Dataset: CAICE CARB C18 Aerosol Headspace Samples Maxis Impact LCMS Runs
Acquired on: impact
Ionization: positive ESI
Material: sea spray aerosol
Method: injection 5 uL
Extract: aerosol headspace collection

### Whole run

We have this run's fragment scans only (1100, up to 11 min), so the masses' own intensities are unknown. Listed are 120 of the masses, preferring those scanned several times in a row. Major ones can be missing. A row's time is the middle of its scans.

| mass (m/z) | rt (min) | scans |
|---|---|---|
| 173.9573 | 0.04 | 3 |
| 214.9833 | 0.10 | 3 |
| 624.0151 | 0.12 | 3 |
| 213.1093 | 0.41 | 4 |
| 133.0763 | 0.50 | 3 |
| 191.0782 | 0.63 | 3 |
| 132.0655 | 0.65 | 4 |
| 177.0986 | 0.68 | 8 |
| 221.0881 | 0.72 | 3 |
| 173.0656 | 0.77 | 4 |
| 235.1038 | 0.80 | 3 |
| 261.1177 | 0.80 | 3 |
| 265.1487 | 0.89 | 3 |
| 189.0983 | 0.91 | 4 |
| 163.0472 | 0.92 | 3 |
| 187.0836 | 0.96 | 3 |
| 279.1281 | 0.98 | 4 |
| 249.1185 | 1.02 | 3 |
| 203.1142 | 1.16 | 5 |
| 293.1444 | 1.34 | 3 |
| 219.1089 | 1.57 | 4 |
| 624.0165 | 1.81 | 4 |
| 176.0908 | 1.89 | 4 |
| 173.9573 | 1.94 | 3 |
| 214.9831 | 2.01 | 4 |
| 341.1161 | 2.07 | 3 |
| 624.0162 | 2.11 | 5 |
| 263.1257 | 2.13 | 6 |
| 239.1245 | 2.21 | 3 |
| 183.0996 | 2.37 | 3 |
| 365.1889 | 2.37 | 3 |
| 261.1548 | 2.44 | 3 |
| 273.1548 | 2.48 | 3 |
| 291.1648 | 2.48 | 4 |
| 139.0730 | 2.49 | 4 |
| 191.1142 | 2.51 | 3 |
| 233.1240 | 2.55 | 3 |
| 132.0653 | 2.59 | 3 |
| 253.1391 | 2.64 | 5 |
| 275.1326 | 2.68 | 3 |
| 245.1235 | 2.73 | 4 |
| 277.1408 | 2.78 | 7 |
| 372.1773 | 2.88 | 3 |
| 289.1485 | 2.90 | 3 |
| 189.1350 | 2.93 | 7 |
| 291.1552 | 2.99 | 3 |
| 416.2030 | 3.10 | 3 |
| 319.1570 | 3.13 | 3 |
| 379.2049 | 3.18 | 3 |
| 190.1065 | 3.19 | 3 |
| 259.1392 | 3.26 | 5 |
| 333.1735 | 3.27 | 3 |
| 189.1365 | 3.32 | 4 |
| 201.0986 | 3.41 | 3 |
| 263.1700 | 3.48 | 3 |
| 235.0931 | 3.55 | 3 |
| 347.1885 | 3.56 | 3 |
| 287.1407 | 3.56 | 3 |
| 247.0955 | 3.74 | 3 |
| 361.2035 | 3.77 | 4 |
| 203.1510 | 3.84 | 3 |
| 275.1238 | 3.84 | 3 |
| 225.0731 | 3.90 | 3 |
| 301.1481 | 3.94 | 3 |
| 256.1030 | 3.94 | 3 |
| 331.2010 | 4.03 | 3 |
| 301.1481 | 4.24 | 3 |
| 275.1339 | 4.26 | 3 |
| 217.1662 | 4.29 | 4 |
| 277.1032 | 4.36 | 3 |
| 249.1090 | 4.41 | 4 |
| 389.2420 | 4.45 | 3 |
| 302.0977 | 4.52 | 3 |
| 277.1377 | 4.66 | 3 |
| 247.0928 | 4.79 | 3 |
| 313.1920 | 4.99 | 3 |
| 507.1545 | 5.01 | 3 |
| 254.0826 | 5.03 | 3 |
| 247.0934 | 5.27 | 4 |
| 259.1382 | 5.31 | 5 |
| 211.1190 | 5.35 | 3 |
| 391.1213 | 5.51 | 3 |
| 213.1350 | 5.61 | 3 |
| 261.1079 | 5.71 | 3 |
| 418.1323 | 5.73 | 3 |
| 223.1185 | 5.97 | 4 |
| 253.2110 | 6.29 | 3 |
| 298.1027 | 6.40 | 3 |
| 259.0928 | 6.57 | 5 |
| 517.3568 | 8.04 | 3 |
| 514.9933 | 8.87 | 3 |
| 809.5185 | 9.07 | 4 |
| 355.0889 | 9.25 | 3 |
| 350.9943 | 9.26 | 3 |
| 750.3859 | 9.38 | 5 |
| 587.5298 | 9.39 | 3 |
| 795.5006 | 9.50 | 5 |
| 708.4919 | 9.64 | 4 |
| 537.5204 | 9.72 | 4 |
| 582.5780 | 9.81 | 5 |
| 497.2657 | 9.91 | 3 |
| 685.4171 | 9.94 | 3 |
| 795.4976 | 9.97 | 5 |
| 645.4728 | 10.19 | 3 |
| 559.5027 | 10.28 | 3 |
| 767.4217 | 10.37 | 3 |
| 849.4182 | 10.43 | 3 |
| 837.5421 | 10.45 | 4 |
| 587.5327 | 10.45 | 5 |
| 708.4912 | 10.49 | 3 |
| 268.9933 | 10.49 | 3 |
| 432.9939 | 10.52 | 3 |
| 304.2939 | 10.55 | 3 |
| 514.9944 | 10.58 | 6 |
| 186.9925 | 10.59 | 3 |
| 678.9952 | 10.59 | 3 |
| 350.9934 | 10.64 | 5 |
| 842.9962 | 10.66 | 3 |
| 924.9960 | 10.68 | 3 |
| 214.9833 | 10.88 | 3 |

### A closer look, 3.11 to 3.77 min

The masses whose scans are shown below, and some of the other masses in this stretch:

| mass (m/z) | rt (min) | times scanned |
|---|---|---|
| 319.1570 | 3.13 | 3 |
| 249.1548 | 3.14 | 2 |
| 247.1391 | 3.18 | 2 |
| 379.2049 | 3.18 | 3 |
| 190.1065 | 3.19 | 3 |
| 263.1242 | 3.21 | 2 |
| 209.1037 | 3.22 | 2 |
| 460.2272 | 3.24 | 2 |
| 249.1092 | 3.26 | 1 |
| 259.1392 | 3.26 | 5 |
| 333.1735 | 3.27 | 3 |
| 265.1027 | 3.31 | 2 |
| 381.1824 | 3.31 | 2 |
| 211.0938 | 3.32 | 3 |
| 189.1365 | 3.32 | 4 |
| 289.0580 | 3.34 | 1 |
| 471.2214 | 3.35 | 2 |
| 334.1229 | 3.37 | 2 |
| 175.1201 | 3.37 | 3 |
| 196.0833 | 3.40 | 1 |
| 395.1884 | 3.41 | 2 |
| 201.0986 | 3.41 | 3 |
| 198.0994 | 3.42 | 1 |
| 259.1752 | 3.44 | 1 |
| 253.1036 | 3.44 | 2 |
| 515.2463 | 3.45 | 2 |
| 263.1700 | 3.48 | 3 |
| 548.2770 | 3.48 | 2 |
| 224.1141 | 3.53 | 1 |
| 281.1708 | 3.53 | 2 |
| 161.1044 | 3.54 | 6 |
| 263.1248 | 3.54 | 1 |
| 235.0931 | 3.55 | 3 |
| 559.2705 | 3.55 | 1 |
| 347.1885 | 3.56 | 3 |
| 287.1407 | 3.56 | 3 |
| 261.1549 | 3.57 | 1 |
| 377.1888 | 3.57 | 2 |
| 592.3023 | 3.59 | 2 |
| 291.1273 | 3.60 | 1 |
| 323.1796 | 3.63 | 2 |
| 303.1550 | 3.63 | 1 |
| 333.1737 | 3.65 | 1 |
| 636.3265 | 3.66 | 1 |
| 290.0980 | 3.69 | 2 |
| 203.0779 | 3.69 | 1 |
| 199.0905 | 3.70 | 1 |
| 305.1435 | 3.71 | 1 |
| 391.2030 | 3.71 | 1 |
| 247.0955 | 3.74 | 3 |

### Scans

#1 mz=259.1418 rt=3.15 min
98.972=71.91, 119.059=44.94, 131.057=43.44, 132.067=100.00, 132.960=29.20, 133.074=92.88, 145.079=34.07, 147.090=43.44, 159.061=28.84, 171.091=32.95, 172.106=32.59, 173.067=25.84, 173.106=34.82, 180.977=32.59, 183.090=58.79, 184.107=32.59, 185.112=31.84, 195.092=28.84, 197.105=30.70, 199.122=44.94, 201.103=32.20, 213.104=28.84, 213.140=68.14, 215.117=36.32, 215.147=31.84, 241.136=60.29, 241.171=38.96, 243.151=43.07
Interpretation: Mass differences fit C2H4O2 to 199.122.

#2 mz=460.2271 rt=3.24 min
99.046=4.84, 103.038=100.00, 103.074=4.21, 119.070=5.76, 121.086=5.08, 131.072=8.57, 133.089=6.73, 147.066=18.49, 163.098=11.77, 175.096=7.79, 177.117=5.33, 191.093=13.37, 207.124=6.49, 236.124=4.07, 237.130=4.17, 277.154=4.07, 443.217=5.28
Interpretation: Fragments with one fitting formula: 119.070 C5H11O3+, 103.038 C4H7O3+.

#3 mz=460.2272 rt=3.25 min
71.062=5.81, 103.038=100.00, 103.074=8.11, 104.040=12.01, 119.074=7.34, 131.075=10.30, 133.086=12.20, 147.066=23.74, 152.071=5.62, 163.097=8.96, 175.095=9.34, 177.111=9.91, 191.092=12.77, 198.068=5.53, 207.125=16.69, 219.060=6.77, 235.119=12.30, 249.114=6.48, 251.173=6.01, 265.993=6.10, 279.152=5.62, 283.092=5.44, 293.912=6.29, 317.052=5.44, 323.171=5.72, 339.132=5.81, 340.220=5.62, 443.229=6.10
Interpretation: Fragments with one fitting formula: 103.038 C4H7O3+, 71.062 C3H7N2+. Ranked ion formulas (unconfirmed): C18H39NO10P+ 0.26.

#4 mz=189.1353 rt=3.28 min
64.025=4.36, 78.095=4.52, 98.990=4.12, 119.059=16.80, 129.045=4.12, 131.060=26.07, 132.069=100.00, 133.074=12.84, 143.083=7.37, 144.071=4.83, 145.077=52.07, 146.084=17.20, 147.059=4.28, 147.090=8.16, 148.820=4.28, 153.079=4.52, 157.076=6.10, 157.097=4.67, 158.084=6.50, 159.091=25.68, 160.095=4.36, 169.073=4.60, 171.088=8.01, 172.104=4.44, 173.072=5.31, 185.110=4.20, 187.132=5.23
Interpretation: Ion C12H17N2+, likely [M+H]+ of C12H16N2; structure open. A better scan would help confirm this.
Structure candidates for C12H16N2 [M+H]+, most likely first:
  27% 2-pentyl-1H-benzimidazole, CCCCCc1nc2ccccc2[nH]1
  5% 2-(3-methylbutyl)-1H-benzimidazole, CC(C)CCc1nc2ccccc2[nH]1
  68% not listed
Annotated peaks:
  159.091 C10H11N2+ (C2H6 lost)
  119.059 C7H7N2+ (C5H10 lost)

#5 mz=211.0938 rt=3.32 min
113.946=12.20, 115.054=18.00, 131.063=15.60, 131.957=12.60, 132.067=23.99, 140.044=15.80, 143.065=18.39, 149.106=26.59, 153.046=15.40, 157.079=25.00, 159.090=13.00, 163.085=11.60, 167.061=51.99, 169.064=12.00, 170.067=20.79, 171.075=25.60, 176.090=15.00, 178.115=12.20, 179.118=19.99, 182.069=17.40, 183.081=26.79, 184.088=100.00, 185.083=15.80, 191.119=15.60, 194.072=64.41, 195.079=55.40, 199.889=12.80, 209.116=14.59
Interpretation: Fragments with one fitting formula: 140.044 C5H6N3O2+.

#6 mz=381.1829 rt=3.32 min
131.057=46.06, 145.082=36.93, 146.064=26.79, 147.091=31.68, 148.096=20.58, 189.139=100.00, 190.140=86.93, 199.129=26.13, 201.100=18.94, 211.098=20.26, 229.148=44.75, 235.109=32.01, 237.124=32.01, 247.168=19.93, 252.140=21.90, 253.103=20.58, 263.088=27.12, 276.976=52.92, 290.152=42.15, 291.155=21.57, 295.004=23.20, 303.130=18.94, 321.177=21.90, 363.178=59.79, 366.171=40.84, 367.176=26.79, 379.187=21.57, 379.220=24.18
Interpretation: Mass differences fit C5H7NO3 to 252.140. Fragments with one fitting formula: 148.096 C6H14NO3+.

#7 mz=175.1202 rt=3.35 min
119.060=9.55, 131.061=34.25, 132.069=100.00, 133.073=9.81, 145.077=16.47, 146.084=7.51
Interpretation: [M+H]+ of C11H14N2; best candidate, uncertain: 2-Butyl-1H-benzimidazole, CCCCc1nc2ccccc2[nH]1. A better scan would help confirm this.
Structure candidates for C11H14N2 [M+H]+, most likely first:
  70% 2-Butyl-1H-benzimidazole, CCCCc1nc2ccccc2[nH]1
  30% not listed
Annotated peaks:
  119.060 C7H7N2+ (C4H8 lost)

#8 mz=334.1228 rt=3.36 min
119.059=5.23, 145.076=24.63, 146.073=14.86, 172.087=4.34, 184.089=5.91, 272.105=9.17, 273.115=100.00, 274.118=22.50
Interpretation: Ion formula probably C16H20N3O3S+.

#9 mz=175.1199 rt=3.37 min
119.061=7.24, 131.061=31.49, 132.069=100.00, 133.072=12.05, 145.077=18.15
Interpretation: [M+H]+ of C11H14N2, probably 2-Butyl-1H-benzimidazole, CCCCc1nc2ccccc2[nH]1. Class: Benzimidazoles.
Structure candidates for C11H14N2 [M+H]+, most likely first:
  81% 2-Butyl-1H-benzimidazole, CCCCc1nc2ccccc2[nH]1
  19% not listed
Annotated peaks:
  119.061 C7H7N2+ (piece *c1nc2ccccc2[nH]1)

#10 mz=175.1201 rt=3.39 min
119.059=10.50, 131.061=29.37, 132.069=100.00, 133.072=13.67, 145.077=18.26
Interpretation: [M+H]+ of C11H14N2, probably 2-Butyl-1H-benzimidazole, CCCCc1nc2ccccc2[nH]1. A better scan would help confirm this.
Structure candidates for C11H14N2 [M+H]+, most likely first:
  71% 2-Butyl-1H-benzimidazole, CCCCc1nc2ccccc2[nH]1
  29% not listed
Annotated peaks:
  119.059 C7H7N2+ (piece *c1nc2ccccc2[nH]1)

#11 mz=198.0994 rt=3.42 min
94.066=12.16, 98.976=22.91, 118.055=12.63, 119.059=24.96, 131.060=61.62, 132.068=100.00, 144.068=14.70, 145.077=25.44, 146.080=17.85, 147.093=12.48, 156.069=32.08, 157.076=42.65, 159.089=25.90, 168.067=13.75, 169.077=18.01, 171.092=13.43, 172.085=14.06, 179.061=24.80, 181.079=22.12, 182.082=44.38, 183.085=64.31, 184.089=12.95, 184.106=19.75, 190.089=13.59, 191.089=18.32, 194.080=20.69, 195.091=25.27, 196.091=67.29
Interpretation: Mass differences fit 3 H2O to 144.068. Fragments with one fitting formula: 94.066 C6H8N+.

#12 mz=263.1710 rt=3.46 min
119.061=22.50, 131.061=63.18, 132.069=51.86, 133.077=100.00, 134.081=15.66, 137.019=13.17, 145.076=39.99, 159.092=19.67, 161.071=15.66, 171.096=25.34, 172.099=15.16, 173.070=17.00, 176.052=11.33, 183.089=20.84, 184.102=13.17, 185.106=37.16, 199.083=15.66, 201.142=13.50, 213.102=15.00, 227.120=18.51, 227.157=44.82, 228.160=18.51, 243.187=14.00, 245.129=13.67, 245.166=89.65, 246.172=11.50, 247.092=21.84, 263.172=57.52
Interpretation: Ion formula probably C15H23N2O2+.
Annotated peaks:
  245.166 C15H21N2O+ (H2O lost)
  185.106 C12H13N2+
  161.071 C9H9N2O+
  159.092 C10H11N2+
  133.077 C8H9N2+
  119.061 C7H7N2+

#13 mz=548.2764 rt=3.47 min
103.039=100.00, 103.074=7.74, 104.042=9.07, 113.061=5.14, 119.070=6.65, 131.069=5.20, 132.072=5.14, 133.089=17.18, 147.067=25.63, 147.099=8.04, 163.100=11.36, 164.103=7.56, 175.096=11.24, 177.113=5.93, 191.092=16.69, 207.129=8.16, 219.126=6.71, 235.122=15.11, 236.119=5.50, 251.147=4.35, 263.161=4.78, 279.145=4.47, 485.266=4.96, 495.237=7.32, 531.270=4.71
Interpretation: Fragments with one fitting formula: 119.070 C5H11O3+, 103.039 C4H7O3+.

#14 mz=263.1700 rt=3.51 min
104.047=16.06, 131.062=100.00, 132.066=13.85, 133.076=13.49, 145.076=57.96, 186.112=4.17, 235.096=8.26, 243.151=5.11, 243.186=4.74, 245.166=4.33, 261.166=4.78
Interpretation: Ranked ion formulas (unconfirmed): C10H23N4O4+ 0.13.

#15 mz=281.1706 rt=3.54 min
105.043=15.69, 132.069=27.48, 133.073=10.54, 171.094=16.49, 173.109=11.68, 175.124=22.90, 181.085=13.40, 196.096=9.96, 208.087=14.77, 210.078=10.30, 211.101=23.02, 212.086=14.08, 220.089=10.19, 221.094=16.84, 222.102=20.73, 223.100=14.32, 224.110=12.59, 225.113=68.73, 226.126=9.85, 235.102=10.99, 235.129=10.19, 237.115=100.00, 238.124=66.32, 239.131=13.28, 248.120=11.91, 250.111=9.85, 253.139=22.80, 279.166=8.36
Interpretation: Mass differences fit C2H4 to 253.139, C2H6O to 235.129.

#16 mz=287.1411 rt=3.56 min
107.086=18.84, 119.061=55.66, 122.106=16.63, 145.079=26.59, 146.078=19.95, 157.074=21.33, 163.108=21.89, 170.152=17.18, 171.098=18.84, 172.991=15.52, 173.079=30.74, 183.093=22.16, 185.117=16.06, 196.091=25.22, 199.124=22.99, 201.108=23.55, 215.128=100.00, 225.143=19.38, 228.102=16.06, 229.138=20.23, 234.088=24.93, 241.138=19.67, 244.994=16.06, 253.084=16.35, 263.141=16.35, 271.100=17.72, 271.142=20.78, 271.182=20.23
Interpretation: Mass differences fit CH2O2 to 241.138.

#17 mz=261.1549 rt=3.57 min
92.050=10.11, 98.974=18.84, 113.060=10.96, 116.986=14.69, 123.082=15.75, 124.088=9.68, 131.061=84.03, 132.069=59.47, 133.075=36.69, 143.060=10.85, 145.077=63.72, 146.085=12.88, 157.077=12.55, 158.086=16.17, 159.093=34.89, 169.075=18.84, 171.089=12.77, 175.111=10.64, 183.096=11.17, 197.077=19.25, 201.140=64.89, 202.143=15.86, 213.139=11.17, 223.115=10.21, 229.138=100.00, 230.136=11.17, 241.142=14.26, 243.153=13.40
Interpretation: Ion C15H21N2O2+, likely [M+H]+ of C15H20N2O2; structure open.
Annotated peaks:
  213.139 C14H17N2+ (CH4O2 lost)
  201.140 C13H17N2+ (C2H4O2 lost)
  175.111 C12H15O+ (C3H6N2O lost)
  159.093 C10H11N2+
  157.077 C10H9N2+
  143.060 C9H7N2+
  133.075 C8H9N2+
  123.082 C8H11O+
  113.060 C6H9O2+
  92.050 C6H6N+

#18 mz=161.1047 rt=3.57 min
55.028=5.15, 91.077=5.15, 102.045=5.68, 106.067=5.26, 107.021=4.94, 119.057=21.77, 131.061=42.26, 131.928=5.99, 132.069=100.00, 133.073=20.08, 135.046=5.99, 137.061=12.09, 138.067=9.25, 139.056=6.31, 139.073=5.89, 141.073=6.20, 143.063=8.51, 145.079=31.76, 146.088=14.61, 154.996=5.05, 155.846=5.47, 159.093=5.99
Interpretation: Ion C10H13N2+, likely [M+H]+ of C10H12N2; structure open. A better scan would help confirm this.
Structure candidates for C10H12N2 [M+H]+, most likely first:
  20% 2-propyl-1H-benzimidazole, CCCc1nc2ccccc2[nH]1
  80% not listed
Annotated peaks:
  55.028 C2H3N2+

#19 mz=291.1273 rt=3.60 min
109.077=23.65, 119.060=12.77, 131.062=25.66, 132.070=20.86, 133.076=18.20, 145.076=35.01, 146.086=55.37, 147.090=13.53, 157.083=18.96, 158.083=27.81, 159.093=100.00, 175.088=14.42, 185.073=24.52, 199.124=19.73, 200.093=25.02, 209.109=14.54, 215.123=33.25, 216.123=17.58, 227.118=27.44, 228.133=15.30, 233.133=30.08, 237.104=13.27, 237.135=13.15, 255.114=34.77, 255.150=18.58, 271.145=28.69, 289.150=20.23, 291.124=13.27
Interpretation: Mass differences fit HCl to 255.150. Fragments with one fitting formula: 109.077 C6H9N2+.

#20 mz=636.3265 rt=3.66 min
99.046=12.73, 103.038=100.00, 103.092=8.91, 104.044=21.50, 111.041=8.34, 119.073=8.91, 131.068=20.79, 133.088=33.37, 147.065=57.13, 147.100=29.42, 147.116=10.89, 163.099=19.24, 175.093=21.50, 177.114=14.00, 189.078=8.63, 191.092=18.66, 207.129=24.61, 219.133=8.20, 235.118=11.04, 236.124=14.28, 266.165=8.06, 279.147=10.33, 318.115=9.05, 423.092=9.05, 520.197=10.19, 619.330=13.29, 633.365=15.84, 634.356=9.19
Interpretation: Fragments with one fitting formula: 103.038 C4H7O3+, 99.046 C5H7O2+.

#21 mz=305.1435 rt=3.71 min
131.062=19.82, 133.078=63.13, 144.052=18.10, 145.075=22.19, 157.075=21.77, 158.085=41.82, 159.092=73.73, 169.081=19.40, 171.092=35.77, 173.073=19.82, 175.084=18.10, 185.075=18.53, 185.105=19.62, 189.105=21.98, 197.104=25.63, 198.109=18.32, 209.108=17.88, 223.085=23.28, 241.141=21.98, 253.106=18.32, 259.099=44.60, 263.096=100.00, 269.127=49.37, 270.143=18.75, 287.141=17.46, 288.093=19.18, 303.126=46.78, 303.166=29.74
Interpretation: Mass differences fit C3H6 to 263.096.

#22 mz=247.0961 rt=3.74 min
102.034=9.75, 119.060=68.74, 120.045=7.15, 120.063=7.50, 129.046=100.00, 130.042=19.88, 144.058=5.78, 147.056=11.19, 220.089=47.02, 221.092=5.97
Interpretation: Ranked ion formulas (unconfirmed): C14H16ClN2+ 0.13.

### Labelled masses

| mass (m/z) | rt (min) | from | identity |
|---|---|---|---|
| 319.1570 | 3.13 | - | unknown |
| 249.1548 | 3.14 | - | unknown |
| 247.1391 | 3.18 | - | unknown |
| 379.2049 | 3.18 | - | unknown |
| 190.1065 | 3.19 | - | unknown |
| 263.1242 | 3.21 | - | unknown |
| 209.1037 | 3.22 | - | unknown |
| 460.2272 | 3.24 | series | likely an ethoxylated polymer, in a series with steps of C2H4O |
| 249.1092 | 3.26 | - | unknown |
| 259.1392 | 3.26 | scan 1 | unknown |
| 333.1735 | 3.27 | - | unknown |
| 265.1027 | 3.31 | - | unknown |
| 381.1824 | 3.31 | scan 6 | unknown |
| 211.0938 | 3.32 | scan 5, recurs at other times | unknown (perhaps background, or a peak's tail) |
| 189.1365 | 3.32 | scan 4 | probably C12H16N2 [M+H]+ |
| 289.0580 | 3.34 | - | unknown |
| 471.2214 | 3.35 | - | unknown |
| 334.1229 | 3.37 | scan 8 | tentatively C16H20N3O3S+ |
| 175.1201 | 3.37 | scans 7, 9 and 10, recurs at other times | likely 2-Butyl-1H-benzimidazole, C11H14N2 [M+H]+ (perhaps background, or a peak's tail) |
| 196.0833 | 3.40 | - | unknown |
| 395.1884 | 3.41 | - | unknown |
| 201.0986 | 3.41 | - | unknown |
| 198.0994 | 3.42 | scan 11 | unknown |
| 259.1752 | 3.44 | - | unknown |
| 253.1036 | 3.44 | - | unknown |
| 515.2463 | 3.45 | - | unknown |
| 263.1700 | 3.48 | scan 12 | tentatively C15H23N2O2+ |
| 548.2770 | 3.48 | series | likely an ethoxylated polymer, in a series with steps of C2H4O |
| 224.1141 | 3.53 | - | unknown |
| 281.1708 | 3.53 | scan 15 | unknown |
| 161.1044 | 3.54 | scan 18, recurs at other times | probably C10H12N2 [M+H]+ (perhaps background, or a peak's tail) |
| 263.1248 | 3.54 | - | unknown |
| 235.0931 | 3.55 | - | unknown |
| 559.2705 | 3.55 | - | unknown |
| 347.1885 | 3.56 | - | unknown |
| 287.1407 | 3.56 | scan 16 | unknown |
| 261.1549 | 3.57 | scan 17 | probably C15H20N2O2 [M+H]+ |
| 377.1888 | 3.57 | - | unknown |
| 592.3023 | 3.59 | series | likely an ethoxylated polymer, in a series with steps of C2H4O |
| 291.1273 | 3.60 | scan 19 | unknown |
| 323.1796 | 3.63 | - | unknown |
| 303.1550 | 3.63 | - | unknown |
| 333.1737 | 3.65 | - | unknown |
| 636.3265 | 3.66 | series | likely an ethoxylated polymer, in a series with steps of C2H4O |
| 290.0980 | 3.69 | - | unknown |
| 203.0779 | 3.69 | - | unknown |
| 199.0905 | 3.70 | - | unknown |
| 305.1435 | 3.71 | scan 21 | unknown |
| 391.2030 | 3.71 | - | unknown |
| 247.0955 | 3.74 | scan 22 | unknown |